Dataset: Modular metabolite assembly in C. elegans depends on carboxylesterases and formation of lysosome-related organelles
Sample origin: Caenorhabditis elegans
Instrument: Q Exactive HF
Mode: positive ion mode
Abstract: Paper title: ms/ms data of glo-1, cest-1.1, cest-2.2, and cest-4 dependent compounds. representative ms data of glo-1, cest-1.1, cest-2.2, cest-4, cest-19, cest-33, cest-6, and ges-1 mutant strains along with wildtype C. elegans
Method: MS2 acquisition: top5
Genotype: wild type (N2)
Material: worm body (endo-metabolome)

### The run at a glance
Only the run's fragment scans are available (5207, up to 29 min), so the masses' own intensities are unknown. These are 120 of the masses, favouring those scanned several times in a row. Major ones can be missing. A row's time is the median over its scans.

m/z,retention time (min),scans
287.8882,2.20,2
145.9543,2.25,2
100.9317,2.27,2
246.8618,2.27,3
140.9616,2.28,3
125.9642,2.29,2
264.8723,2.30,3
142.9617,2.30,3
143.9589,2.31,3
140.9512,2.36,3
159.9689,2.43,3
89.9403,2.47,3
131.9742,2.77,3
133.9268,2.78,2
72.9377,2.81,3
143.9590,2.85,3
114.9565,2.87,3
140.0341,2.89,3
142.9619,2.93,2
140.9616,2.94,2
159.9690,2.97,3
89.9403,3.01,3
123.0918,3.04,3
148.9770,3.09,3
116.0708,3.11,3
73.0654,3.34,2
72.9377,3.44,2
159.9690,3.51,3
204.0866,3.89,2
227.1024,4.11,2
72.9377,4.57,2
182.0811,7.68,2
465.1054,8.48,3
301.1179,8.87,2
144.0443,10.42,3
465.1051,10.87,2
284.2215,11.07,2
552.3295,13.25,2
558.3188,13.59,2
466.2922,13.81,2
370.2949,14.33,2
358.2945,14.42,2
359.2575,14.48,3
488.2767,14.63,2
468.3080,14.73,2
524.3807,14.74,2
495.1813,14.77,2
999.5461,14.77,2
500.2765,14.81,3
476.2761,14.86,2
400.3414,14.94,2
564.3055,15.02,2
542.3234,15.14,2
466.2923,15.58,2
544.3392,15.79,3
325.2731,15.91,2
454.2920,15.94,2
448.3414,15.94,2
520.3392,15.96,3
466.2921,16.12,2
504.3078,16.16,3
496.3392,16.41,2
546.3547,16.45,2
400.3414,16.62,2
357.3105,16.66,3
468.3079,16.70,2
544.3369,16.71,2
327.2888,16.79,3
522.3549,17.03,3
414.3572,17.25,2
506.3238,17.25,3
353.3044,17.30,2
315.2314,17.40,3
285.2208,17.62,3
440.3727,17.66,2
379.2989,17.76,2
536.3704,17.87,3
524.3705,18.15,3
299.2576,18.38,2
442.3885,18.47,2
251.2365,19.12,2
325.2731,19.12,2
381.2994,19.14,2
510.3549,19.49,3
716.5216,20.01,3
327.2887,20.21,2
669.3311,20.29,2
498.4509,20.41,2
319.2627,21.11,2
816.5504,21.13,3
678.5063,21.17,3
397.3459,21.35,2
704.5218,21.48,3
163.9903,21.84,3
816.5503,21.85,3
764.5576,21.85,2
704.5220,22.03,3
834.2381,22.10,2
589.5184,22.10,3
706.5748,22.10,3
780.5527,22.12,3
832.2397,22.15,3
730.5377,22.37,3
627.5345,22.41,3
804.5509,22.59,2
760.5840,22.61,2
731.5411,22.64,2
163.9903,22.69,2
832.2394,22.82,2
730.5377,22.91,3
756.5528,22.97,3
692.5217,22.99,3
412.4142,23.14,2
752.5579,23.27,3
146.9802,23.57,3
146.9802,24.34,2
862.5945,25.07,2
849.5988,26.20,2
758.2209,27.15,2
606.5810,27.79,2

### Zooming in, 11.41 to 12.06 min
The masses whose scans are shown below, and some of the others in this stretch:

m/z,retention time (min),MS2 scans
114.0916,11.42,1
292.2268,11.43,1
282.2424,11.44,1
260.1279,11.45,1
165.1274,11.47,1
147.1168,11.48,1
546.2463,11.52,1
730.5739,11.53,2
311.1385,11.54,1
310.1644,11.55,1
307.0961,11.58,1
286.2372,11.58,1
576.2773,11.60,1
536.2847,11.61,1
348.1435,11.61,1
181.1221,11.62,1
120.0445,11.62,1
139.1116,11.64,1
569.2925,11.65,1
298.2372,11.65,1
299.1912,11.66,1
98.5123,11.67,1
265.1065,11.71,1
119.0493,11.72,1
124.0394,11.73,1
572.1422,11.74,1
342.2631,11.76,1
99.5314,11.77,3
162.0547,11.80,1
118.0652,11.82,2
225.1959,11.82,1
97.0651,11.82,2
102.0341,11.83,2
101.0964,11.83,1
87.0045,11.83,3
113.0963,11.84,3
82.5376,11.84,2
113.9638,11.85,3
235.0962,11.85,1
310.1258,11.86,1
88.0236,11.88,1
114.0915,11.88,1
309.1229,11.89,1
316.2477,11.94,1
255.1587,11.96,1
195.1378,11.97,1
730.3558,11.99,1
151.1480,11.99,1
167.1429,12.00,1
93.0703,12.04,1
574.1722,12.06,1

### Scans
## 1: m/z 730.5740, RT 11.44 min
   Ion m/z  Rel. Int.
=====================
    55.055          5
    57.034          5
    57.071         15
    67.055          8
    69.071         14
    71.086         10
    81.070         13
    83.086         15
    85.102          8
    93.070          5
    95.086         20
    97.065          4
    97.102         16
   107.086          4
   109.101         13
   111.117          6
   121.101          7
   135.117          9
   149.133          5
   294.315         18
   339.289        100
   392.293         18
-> The ion is C41H81NO7P+. Class: Glycerophospholipids.
Annotated peaks:
392.293: C20H43NO4P+
149.133: C11H17+
135.117: C10H15+
121.101: C9H13+
111.117: C8H15+
109.101: C8H13+
107.086: C8H11+
97.102: C7H13+
97.065: C6H9O+
95.086: C7H11+
93.070: C7H9+
85.102: C6H13+
83.086: C6H11+
81.070: C6H9+
71.086: C5H11+
69.071: C5H9+
67.055: C5H7+
57.071: C4H9+
57.034: C3H5O+
55.055: C4H7+

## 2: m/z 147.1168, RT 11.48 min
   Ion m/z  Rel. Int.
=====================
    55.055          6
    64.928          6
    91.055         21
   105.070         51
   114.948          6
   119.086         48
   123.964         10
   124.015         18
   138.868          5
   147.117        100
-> The ion is C11H15+.
Annotated peaks:
147.117: C11H15+ (precursor)
119.086: C9H11+ loss of C2H4
105.070: C8H9+ loss of C3H6
91.055: C7H7+ loss of C4H8
55.055: C4H7+ loss of C7H8

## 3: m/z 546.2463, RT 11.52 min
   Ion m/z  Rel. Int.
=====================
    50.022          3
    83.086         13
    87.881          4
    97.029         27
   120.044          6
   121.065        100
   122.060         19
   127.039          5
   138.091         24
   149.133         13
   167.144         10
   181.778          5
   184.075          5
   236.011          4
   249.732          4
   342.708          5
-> [M+H]+ of C25H40NO10P; a weak lead is CCCCCCCCC=CC(=O)OC1C(Oc2ccc(CCN)cc2)OC(CO)C(O)C1OP(=O)(O)O or something close to it.
Annotated peaks:
184.075: C5H15NO4P+
167.144: C11H19O+
149.133: C11H17+
138.091: C8H12NO+
127.039: C6H7O3+
122.060: C7H8NO+
121.065: C8H9O+
120.044: C7H6NO+
97.029: C5H5O2+
83.086: C6H11+
Ranked candidates for C25H40NO10P [M+H]+:
CCCCCCCCC=CC(=O)OC1C(Oc2ccc(CCN)cc2)OC(CO)C(O)C1OP(=O)(O)O, p=36%
other, p=64%

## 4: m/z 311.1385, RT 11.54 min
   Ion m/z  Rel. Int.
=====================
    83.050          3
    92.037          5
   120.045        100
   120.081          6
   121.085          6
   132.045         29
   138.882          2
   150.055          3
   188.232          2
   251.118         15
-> Ion C18H19N2O3+, likely [M+H]+ of C18H18N2O3; structure open.
Annotated peaks:
251.118: C16H15N2O+ loss of C2H4O2
132.045: C8H6NO+
120.081: C8H10N+
120.045: C7H6NO+

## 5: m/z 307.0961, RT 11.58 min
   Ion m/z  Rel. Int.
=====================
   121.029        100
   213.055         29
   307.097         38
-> Ion C19H15O4+, likely [M+H]+ of C19H14O4; structure open.
Annotated peaks:
307.097: C19H15O4+ (precursor)
213.055: C13H9O3+ loss of C6H6O
121.029: C7H5O2+
Ranked candidates for C19H14O4 [M+H]+:
Cc1ccc2occ(C=CC(=O)c3ccccc3O)c(=O)c2c1, p=43%
O=C(c1ccc(O)cc1)c1ccc(O)c(-c2ccc(O)cc2)c1, p=4%
other, p=53%

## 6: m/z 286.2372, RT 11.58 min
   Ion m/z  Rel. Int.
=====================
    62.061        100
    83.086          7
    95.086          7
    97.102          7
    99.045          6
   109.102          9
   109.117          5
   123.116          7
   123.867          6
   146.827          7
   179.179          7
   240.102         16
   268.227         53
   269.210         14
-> Ion C16H32NO3+, likely [M+H]+ of C16H31NO3; structure open. Class: Organonitrogen compounds.
Annotated peaks:
179.179: C13H23+
109.102: C8H13+
99.045: C5H7O2+
97.102: C7H13+
95.086: C7H11+
83.086: C6H11+
62.061: C2H8NO+

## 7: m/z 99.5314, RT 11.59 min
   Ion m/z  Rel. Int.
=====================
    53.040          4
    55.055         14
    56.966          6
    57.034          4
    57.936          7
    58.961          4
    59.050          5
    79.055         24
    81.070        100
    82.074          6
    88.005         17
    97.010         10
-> Unassigned.

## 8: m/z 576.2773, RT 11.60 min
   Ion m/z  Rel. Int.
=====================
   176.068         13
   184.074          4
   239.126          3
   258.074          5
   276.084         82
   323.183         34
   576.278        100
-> Ion C28H43NNaO10+, likely [M+Na]+ of C28H43NO10; structure open. Class: Fatty Acyls.
Annotated peaks:
576.278: C28H43NNaO10+ (precursor)
323.183: C16H28NaO5+
276.084: C11H16O8+•
258.074: C12H13NNaO4+
176.068: C8H11NNaO2+

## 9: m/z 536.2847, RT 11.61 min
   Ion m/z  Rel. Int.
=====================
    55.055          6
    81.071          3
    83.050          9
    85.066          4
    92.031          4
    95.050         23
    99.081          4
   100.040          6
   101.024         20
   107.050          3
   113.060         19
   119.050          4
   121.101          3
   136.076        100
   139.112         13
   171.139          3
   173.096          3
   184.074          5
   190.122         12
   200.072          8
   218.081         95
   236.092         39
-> The ion is C28H42NO9+. Class: Fatty Acyls.
Annotated peaks:
236.092: C12H14NO4+
218.081: C12H12NO3+
200.072: C12H10NO2+
190.122: C12H16NO+
139.112: C9H15O+
136.076: C8H10NO+
113.060: C6H9O2+
101.024: C4H5O3+
100.040: C4H6NO2+
99.081: C6H11O+
95.050: C6H7O+
83.050: C5H7O+
55.055: C4H7+

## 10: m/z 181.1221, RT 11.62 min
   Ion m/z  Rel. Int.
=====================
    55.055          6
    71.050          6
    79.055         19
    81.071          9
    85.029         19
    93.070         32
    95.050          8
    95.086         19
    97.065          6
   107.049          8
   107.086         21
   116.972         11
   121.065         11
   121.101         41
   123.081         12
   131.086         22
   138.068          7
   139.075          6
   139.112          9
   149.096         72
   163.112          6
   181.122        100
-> The ion is C11H17O2+.
Annotated peaks:
181.122: C11H17O2+ (precursor)
163.112: C11H15O+ loss of H2O
149.096: C10H13O+ loss of CH4O
139.112: C9H15O+ loss of C2H2O
131.086: C10H11+
123.081: C8H11O+ loss of C3H6O
121.101: C9H13+ loss of C2H4O2
121.065: C8H9O+ loss of C3H8O
107.086: C8H11+ loss of C3H6O2
107.049: C7H7O+ loss of C4H10O
97.065: C6H9O+ loss of C5H8O
95.086: C7H11+ loss of C4H6O2
95.050: C6H7O+ loss of C5H10O
93.070: C7H9+ loss of C4H8O2
85.029: C4H5O2+ loss of C7H12
81.071: C6H9+
79.055: C6H7+
71.050: C4H7O+
55.055: C4H7+

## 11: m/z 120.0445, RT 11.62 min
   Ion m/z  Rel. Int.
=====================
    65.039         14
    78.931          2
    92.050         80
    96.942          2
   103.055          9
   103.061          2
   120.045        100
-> [M+H-H2O]+ of C7H7NO2; probably 2-Aminobenzoic acid, Nc1ccccc1C(=O)O or a near isomer.
Annotated peaks:
120.045: C7H6NO+ (precursor)
92.050: C6H6N+ loss of CO
65.039: C5H5+ loss of C2HNO
Ranked candidates for C7H7NO2 [M+H-H2O]+:
2-Aminobenzoic acid, Nc1ccccc1C(=O)O, p=46%
other, p=54%

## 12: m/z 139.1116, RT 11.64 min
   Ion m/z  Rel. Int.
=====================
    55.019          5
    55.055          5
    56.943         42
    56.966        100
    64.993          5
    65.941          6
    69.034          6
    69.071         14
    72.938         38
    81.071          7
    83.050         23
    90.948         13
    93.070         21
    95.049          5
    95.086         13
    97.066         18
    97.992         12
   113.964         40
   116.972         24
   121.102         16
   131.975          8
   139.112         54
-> The ion is C9H15O+. Some main peaks are unassigned, so the spectrum may be mixed.

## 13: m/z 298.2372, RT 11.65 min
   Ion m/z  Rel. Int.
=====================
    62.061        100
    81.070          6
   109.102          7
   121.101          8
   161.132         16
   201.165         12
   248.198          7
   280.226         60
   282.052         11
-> A weak lead: NAE 15:2;O, C17H31NO3, [M+H]+.
Annotated peaks:
201.165: C15H21+
161.132: C12H17+
109.102: C8H13+
81.070: C6H9+
62.061: C2H8NO+

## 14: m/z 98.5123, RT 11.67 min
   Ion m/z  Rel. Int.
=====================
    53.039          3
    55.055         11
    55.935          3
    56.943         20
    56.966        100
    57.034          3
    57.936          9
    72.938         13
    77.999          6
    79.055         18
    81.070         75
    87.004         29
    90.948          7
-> Not annotated.

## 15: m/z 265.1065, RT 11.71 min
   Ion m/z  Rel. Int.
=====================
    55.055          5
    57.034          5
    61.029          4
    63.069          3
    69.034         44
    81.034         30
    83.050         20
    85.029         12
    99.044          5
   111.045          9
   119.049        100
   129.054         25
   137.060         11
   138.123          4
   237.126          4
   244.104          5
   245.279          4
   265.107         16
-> The ion is C14H17O5+. Class: Benzene and substituted derivatives.
Annotated peaks:
265.107: C14H17O5+ (precursor)
137.060: C8H9O2+
129.054: C6H9O3+
119.049: C8H7O+
111.045: C6H7O2+
99.044: C5H7O2+
85.029: C4H5O2+
83.050: C5H7O+
81.034: C5H5O+
69.034: C4H5O+
57.034: C3H5O+
55.055: C4H7+

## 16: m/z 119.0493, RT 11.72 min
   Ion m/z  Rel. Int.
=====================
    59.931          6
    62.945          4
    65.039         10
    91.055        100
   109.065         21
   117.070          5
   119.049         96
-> Ion C8H7O+, likely [M+H]+ of C8H6O; structure open.
Annotated peaks:
119.049: C8H7O+ (precursor)
91.055: C7H7+ loss of CO
65.039: C5H5+ loss of C3H2O
Ranked candidates:
Benzofuran, c1ccc2occc2c1 as [M+H]+, p=18%
Phenylacetic acid, O=C(O)Cc1ccccc1 as [M+H-H2O]+, p=7%
other, p=75%

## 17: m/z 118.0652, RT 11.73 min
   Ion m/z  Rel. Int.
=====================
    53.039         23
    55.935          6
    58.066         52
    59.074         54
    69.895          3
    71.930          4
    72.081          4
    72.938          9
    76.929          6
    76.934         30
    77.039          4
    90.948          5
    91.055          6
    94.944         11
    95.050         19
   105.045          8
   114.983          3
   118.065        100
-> The ion is C8H8N+.

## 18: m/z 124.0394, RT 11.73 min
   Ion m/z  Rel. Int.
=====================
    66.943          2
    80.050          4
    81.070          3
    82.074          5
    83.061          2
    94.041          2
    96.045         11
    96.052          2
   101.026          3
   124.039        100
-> Tentatively nicotinic acid, O=C(O)c1cccnc1 (C6H5NO2, [M+H]+).

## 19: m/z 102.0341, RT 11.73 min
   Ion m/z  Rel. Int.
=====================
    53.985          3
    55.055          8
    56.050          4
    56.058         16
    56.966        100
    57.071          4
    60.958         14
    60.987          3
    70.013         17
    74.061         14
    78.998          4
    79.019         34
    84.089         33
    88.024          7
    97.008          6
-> Unknown.

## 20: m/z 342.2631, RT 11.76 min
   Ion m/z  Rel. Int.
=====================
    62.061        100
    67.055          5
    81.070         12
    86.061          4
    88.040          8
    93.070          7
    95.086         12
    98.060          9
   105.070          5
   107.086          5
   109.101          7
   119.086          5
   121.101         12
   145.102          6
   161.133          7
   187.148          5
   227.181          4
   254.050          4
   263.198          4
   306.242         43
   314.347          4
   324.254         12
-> The ion is C19H36NO4+.
Annotated peaks:
324.254: C19H34NO3+ loss of H2O
187.148: C14H19+
161.133: C12H17+
145.102: C11H13+
121.101: C9H13+
119.086: C9H11+
109.101: C8H13+
107.086: C8H11+
105.070: C8H9+
98.060: C5H8NO+
95.086: C7H11+
93.070: C7H9+
88.040: C3H6NO2+
81.070: C6H9+
67.055: C5H7+
62.061: C2H8NO+

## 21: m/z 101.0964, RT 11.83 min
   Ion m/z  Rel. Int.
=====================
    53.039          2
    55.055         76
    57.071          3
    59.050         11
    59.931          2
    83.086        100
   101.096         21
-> Ion C6H13O+, likely [M+H]+ of C6H12O; structure open.
Annotated peaks:
101.096: C6H13O+ (precursor)
83.086: C6H11+ loss of H2O
59.050: C3H7O+ loss of C3H6
55.055: C4H7+ loss of C2H6O

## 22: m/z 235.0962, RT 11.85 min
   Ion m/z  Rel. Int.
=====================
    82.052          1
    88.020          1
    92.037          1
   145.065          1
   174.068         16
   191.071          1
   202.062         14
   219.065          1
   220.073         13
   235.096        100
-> Ion C13H15O4+, likely [M+H]+ of C13H14O4; structure open.
Annotated peaks:
235.096: C13H15O4+ (precursor)
220.073: C12H12O4+•
202.062: C12H10O3+•
191.071: C11H11O3+ loss of C2H4O
174.068: C11H10O2+•
145.065: C10H9O+ loss of C3H6O3

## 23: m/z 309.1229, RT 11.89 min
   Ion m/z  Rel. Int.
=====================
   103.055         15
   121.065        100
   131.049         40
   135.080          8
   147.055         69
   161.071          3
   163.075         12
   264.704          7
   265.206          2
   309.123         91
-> Ion C18H17N2O3+, likely [M+H]+ of C18H16N2O3; structure open.
Annotated peaks:
309.123: C18H17N2O3+ (precursor)
163.075: C10H11O2+
147.055: C8H7N2O+
135.080: C9H11O+
131.049: C9H7O+
121.065: C8H9O+
103.055: C8H7+
Ranked candidates for C18H16N2O3 [M+H]+:
COC(=O)C(Cc1ccccc1)n1cnc2ccccc2c1=O (in silico), p=16%
other, p=84%

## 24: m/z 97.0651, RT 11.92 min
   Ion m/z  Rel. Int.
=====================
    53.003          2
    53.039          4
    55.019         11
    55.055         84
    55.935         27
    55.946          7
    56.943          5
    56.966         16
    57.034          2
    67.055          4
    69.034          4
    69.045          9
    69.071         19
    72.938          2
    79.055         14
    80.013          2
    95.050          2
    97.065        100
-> Ion formula probably C6H9O+.
Annotated peaks:
97.065: C6H9O+ (precursor)
79.055: C6H7+ loss of H2O
69.071: C5H9+ loss of CO
69.034: C4H5O+ loss of C2H4
67.055: C5H7+ loss of CH2O
55.055: C4H7+ loss of C2H2O
55.019: C3H3O+ loss of C3H6
53.039: C4H5+ loss of C2H4O

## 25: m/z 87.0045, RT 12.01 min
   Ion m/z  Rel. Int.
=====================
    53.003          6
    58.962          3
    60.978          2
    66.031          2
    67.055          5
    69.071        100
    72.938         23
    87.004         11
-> No confident match or formula.

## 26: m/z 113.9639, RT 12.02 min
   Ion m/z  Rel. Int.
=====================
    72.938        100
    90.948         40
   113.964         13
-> Likely iron adduct ion: FeC2H4NO+.

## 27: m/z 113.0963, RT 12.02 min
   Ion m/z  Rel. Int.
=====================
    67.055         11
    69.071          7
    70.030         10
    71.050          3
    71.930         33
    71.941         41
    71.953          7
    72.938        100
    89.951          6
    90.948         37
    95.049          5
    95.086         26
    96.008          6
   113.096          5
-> Ion formula probably C7H13O+. Some main peaks are unassigned, so the spectrum may be mixed.

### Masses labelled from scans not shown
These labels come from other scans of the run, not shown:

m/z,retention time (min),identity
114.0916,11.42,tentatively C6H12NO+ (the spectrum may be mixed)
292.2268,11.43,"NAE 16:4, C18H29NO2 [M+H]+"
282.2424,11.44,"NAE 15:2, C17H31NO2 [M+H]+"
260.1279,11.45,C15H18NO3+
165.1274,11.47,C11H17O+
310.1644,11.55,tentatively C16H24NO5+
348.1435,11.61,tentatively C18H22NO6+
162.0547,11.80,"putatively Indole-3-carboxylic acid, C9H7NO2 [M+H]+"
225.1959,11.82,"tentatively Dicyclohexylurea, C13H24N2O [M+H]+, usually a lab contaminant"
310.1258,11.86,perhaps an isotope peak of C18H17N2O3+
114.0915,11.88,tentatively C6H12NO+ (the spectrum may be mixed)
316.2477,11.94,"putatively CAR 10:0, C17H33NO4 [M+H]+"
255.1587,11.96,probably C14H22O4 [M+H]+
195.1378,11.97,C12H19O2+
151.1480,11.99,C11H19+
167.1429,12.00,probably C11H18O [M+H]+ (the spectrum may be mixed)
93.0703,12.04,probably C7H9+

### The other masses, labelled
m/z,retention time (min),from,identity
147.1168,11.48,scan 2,C11H15+
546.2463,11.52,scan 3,"tentatively CCCCCCCCC=CC(=O)OC1C(Oc2ccc(CCN)cc2)OC(CO)C(O)C1OP(=O)(O)O or an isomer, C25H40NO10P [M+H]+"
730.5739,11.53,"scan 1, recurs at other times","C41H81NO7P+ (perhaps background, or a peak's tail)"
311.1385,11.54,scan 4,probably C18H18N2O3 [M+H]+
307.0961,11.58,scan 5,probably C19H14O4 [M+H]+
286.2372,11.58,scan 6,probably C16H31NO3 [M+H]+
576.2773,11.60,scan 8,probably C28H43NO10 [M+Na]+
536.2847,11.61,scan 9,C28H42NO9+
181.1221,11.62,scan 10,C11H17O2+
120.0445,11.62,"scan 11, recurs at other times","likely 2-Aminobenzoic acid or an isomer, C7H7NO2 [M+H-H2O]+ (perhaps background, or a peak's tail)"
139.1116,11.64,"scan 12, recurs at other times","probably C9H15O+ (the spectrum may be mixed) (perhaps background, or a peak's tail)"
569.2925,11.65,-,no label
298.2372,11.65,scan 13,"tentatively NAE 15:2;O, C17H31NO3 [M+H]+"
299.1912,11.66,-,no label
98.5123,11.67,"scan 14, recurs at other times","no label (perhaps background, or a peak's tail)"
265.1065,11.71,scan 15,C14H17O5+
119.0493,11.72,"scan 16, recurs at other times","probably C8H6O [M+H]+ (perhaps background, or a peak's tail)"
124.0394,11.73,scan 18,"tentatively nicotinic acid, C6H5NO2 [M+H]+"
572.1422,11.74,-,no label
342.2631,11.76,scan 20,C19H36NO4+
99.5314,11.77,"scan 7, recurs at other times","no label (perhaps background, or a peak's tail)"
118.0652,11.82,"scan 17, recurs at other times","probably C8H8N+ (perhaps background, or a peak's tail)"
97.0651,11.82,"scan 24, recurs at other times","tentatively C6H9O+ (perhaps background, or a peak's tail)"
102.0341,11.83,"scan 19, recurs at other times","no label (perhaps background, or a peak's tail)"
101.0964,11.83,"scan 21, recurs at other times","probably C6H12O [M+H]+ (perhaps background, or a peak's tail)"
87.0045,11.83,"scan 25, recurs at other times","no label (perhaps background, or a peak's tail)"
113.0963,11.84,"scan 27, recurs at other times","tentatively C7H13O+ (the spectrum may be mixed) (perhaps background, or a peak's tail)"
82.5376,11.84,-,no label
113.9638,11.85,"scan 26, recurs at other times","probably an iron adduct ion (perhaps background, or a peak's tail)"
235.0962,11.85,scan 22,probably C13H14O4 [M+H]+
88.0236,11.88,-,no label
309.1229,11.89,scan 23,probably C18H16N2O3 [M+H]+
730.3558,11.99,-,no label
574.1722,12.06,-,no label